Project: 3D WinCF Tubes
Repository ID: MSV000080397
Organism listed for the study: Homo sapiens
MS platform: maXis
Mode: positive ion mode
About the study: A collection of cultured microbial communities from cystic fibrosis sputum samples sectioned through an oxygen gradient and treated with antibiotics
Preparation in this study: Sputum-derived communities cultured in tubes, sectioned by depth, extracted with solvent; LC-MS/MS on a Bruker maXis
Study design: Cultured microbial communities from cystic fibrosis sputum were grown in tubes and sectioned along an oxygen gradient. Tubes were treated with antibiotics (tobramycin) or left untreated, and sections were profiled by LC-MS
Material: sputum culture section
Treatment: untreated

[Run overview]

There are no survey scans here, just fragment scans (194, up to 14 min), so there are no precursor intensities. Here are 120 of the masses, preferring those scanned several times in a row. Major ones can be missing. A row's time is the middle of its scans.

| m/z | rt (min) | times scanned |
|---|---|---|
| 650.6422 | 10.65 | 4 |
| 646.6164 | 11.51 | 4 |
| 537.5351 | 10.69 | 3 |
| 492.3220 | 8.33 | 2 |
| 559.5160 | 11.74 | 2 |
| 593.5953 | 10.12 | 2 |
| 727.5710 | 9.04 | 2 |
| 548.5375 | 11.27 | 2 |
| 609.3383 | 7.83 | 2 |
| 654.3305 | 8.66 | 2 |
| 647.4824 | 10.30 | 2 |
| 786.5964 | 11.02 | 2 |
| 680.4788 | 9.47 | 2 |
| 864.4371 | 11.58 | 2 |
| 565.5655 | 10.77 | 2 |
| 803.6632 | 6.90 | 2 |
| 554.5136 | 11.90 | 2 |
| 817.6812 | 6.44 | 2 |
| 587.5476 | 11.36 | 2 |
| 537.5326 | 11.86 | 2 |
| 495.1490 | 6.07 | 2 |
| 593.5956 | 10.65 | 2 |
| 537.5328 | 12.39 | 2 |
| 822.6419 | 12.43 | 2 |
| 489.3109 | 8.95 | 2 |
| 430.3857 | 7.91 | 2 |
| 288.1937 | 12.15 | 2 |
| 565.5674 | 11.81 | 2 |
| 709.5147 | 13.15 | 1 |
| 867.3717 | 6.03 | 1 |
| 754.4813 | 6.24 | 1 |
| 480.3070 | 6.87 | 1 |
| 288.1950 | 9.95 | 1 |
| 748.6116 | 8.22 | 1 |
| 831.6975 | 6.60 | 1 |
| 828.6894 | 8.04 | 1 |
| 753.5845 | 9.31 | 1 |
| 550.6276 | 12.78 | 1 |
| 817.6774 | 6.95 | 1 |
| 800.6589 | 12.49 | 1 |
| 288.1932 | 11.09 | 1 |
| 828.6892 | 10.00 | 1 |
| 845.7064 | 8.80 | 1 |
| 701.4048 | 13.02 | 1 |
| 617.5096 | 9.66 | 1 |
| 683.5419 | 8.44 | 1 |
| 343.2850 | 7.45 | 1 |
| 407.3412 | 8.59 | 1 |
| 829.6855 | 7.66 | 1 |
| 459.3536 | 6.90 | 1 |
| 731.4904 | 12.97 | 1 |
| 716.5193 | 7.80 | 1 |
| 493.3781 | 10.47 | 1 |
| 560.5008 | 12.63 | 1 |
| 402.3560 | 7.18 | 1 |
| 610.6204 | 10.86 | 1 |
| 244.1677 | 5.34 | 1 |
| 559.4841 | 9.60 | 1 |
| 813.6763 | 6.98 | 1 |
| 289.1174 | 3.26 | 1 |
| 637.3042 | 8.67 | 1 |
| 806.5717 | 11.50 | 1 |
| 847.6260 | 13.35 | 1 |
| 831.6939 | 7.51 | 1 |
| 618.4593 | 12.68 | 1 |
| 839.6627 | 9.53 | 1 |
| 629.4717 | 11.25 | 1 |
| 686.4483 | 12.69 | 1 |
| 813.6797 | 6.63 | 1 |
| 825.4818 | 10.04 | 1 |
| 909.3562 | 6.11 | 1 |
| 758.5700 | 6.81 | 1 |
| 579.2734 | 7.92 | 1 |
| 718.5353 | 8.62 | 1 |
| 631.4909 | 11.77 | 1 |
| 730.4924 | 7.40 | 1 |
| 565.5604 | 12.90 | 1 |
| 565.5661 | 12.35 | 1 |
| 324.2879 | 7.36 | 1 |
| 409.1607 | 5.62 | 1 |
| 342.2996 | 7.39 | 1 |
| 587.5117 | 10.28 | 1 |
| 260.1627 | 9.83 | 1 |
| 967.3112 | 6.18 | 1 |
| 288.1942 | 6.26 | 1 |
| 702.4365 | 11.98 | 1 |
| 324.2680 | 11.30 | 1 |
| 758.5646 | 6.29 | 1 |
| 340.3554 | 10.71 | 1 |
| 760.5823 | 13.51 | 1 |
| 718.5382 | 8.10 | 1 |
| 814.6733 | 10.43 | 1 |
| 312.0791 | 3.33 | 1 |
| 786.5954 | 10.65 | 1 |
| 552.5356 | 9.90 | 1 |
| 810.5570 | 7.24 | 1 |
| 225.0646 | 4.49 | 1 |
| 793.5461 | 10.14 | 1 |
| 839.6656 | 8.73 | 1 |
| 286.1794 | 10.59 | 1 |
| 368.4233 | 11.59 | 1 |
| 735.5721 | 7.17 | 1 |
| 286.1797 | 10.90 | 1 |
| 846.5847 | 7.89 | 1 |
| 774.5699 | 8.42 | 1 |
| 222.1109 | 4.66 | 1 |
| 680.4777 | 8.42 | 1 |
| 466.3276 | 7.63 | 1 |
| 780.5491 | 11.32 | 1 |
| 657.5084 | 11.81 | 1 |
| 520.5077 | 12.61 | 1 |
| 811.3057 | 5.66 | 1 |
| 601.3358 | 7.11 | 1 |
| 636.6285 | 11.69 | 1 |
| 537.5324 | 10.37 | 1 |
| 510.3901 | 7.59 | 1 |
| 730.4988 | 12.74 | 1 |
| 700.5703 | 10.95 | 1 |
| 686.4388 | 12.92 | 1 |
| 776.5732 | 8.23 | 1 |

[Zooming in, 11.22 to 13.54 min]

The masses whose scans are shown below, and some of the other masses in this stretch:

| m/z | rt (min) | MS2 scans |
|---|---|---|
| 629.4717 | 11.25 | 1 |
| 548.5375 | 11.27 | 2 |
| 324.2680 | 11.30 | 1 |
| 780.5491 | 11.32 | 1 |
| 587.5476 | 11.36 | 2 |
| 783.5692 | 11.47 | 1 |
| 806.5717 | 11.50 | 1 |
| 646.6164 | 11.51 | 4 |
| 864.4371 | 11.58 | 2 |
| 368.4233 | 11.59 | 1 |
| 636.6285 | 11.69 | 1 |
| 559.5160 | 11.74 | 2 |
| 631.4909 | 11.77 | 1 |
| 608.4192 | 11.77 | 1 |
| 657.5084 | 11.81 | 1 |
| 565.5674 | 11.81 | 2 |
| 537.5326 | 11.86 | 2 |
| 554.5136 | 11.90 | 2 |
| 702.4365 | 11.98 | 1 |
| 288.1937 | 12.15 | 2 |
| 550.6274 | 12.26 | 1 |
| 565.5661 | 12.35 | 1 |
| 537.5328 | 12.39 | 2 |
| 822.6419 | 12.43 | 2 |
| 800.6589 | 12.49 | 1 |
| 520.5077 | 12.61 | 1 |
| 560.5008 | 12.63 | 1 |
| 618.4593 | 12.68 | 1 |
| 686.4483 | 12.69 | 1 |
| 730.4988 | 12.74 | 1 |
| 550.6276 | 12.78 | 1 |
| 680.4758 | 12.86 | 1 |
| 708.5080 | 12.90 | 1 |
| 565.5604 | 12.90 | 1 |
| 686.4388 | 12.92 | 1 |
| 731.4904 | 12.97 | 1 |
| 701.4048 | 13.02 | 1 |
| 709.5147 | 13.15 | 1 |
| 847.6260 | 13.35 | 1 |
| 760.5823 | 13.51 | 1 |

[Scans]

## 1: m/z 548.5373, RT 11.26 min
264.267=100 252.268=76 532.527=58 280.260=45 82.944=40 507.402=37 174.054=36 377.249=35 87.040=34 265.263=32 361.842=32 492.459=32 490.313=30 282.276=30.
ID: Fragment formulas: 282.276 C18H36NO+, 264.267 C18H34N+, 252.268 C17H34N+. The fragments point to ceramide: Cer 18:1;O2/18:0, C36H71NO3, [M+H-H2O]+. Double-bond positions are not determined.

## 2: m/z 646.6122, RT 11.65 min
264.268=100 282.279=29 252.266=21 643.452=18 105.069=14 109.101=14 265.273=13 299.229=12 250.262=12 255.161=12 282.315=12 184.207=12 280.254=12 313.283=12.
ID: Assigned ions: 282.279 C18H36NO+, 264.268 C18H34N+, 252.266 C17H34N+. Cer 18:1;O2/24:2, C42H79NO3, [M+H]+; ceramide by its class-specific fragments.

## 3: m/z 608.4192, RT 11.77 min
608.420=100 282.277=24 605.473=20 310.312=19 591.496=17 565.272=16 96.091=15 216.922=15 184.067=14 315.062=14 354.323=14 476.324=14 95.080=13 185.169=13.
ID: Tentative composition C38H55N3NaO2+. Another ion of the same compound would help confirm this.

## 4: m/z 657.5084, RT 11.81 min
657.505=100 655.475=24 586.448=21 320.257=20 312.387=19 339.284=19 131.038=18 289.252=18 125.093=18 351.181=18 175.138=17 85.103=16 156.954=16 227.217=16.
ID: Tentative composition C39H70NaO6+. Another ion of the same compound would help confirm this. Much of the strong signal is not assigned to this ion.

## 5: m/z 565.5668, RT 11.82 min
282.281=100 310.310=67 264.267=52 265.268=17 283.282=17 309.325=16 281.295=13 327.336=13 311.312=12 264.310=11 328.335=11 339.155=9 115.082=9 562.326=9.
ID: Assigned ions: 310.310 C20H40NO+, 282.281 C18H36NO+, 264.267 C18H34N+. [M+H]+ of C36H72N2O2; a weak lead is N-[2-(hexadecanoylamino)ethyl]octadecanamide, CCCCCCCCCCCCCCCCCC(=O)NCCNC(=O)CCCCCCCCCCCCCCC or something close to it.

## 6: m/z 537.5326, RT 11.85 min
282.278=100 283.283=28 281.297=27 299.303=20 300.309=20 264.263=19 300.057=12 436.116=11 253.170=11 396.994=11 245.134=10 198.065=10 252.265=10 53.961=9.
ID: Tentative composition C34H69N2O2+. This scan alone may not settle the call.

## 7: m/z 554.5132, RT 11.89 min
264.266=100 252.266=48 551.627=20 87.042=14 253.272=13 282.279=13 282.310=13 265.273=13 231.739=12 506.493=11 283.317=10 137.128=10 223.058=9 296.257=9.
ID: Assigned product ions: 264.266 C18H34N+, 252.266 C17H34N+, 87.042 C4H7O2+. C34H68NO4+; most likely C34H67NO4 as [M+H]+. No structure assigned. Class: Sphingolipids.

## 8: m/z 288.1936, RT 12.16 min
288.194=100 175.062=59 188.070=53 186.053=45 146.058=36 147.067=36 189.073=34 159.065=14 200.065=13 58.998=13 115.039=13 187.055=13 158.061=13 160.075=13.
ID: Fragment formulas: 188.070 C11H10NO2+, 146.058 C9H8NO+. Tentative composition C18H26NO2+.

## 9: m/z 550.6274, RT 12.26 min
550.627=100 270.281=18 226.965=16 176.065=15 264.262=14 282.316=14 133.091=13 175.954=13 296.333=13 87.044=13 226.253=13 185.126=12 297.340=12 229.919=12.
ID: Assigned product ions: 282.316 C19H40N+, 226.253 C15H32N+. Tentative composition C38H80N+. Much of the strong signal is not assigned to this ion.

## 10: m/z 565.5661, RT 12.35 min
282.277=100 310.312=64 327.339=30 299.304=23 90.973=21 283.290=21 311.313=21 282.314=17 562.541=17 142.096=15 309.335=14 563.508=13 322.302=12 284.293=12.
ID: Fragments: 310.312 C20H40NO+, 299.304 C18H39N2O+, 282.277 C18H36NO+. Tentative composition C36H73N2O2+.

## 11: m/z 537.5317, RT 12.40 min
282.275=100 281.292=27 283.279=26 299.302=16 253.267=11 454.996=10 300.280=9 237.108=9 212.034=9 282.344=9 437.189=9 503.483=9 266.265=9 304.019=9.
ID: Tentative composition C34H69N2O2+. Another ion of the same compound would help confirm this. Much of the strong signal is not assigned to this ion.

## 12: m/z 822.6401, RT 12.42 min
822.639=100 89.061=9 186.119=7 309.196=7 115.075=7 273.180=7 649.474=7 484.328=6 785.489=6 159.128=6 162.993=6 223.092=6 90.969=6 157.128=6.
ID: Level 3: PC O-40:5 | C48H88NO7P | [M+H]+.

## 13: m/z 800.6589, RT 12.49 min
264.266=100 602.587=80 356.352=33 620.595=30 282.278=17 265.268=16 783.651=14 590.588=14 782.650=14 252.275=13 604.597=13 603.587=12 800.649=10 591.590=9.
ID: Losses from the precursor: H2O to 782.650, C6H12O6 to 620.595. Peaks explained: 620.595 C40H78NO3+, 602.587 C40H76NO2+, 590.588 C39H76NO2+, 356.352 C22H46NO2+, 282.278 C18H36NO+, 264.266 C18H34N+. C46H90NO9+; most likely C46H89NO9 as [M+H]+. No structure assigned.

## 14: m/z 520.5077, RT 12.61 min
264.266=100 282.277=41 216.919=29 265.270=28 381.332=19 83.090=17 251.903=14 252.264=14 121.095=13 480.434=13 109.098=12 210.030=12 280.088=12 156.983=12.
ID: Assigned ions: 282.277 C18H36NO+, 264.266 C18H34N+. Level 3: Cer 18:1;O2/16:0 | C34H67NO3 | [M+H-H2O]+. Double-bond positions are not determined.

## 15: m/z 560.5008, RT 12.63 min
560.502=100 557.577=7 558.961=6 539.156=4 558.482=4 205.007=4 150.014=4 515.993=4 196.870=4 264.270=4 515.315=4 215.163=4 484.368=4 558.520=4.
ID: Composition C34H67NNaO3+; not identified further. Another ion of the same compound would help confirm this.

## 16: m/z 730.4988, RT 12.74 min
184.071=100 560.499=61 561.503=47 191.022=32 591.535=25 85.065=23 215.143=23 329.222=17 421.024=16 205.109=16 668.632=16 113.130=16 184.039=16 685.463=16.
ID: Fragments with one fitting formula: 85.065 C5H9O+. No formula scored well. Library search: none.

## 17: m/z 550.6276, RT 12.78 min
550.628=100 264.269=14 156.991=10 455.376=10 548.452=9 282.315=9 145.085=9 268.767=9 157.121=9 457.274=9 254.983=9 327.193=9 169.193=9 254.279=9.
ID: Tentative composition C38H80N+.

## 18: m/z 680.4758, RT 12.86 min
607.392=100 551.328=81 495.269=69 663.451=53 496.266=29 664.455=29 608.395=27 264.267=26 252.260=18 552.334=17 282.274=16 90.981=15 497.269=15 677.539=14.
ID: Losses from the precursor: NH3 to 663.451. Tentative composition C42H67NO4P+. Class: Organic phosphoric acids and derivatives. This scan alone may not settle the call.

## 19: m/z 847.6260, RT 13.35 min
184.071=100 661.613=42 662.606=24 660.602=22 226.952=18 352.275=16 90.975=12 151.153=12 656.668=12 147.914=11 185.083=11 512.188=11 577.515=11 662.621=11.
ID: Tentatively the lipid PS 40:1 (C46H88NO10P, [M+H]+). The selected precursor is its M+1 isotope peak.

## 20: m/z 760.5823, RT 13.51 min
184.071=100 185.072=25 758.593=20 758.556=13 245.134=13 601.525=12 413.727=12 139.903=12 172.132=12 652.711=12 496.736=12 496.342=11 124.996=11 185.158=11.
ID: Fragments: 496.342 C24H51NO7P+, 172.132 C9H18NO2+. Probably PC 34:1, C42H82NO8P, as [M+H]+.

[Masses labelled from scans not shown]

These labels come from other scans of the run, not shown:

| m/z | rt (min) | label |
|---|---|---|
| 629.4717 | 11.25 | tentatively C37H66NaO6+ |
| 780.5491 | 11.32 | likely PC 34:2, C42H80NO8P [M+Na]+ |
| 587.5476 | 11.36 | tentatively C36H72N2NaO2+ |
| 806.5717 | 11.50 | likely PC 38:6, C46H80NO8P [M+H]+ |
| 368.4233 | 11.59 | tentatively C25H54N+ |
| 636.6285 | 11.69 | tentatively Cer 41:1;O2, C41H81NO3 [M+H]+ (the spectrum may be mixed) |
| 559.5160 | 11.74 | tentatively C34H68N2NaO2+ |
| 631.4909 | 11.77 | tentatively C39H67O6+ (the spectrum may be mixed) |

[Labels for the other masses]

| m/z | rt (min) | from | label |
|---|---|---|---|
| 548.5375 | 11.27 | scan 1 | Cer 18:1;O2/18:0, C36H71NO3 [M+H-H2O]+ |
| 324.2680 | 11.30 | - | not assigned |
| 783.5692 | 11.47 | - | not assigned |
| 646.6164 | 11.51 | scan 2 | Cer 18:1;O2/24:2, C42H79NO3 [M+H]+ |
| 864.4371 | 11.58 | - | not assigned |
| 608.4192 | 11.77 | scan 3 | tentatively C38H55N3NaO2+ |
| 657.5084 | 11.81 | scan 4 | tentatively C39H70NaO6+ (the spectrum may be mixed) |
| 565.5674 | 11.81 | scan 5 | tentatively N-[2-(hexadecanoylamino)ethyl]octadecanamide or an isomer, C36H72N2O2 [M+H]+, usually a lab contaminant |
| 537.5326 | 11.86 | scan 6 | tentatively C34H69N2O2+ |
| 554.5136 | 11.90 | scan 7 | probably C34H67NO4 [M+H]+ |
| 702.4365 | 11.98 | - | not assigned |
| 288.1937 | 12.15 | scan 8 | tentatively C18H26NO2+ |
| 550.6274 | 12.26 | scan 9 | tentatively C38H80N+ (the spectrum may be mixed) |
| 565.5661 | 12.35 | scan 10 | tentatively C36H73N2O2+ |
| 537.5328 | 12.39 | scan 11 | tentatively C34H69N2O2+ (the spectrum may be mixed) |
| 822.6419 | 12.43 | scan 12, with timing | PC O-40:5, C48H88NO7P [M+H]+, though it may just be [M+Na]+ of the molecule that gives 800.6589 (C46H89NO9) |
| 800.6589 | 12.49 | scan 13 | probably C46H89NO9 [M+H]+ |
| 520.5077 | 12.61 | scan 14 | Cer 18:1;O2/16:0, C34H67NO3 [M+H-H2O]+ |
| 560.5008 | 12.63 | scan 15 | probably C34H67NNaO3+ |
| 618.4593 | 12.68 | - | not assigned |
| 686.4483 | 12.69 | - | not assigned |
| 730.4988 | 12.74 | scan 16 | not assigned |
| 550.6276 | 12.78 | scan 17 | tentatively C38H80N+ |
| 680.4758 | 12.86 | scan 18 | tentatively C42H67NO4P+ |
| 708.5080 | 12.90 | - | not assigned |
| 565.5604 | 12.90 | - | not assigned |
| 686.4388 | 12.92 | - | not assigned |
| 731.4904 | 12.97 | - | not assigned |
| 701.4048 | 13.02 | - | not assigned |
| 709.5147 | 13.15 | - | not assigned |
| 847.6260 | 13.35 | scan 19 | perhaps an isotope peak of C46H89NO10P+ |
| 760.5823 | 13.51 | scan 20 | likely PC 34:1, C42H82NO8P [M+H]+ |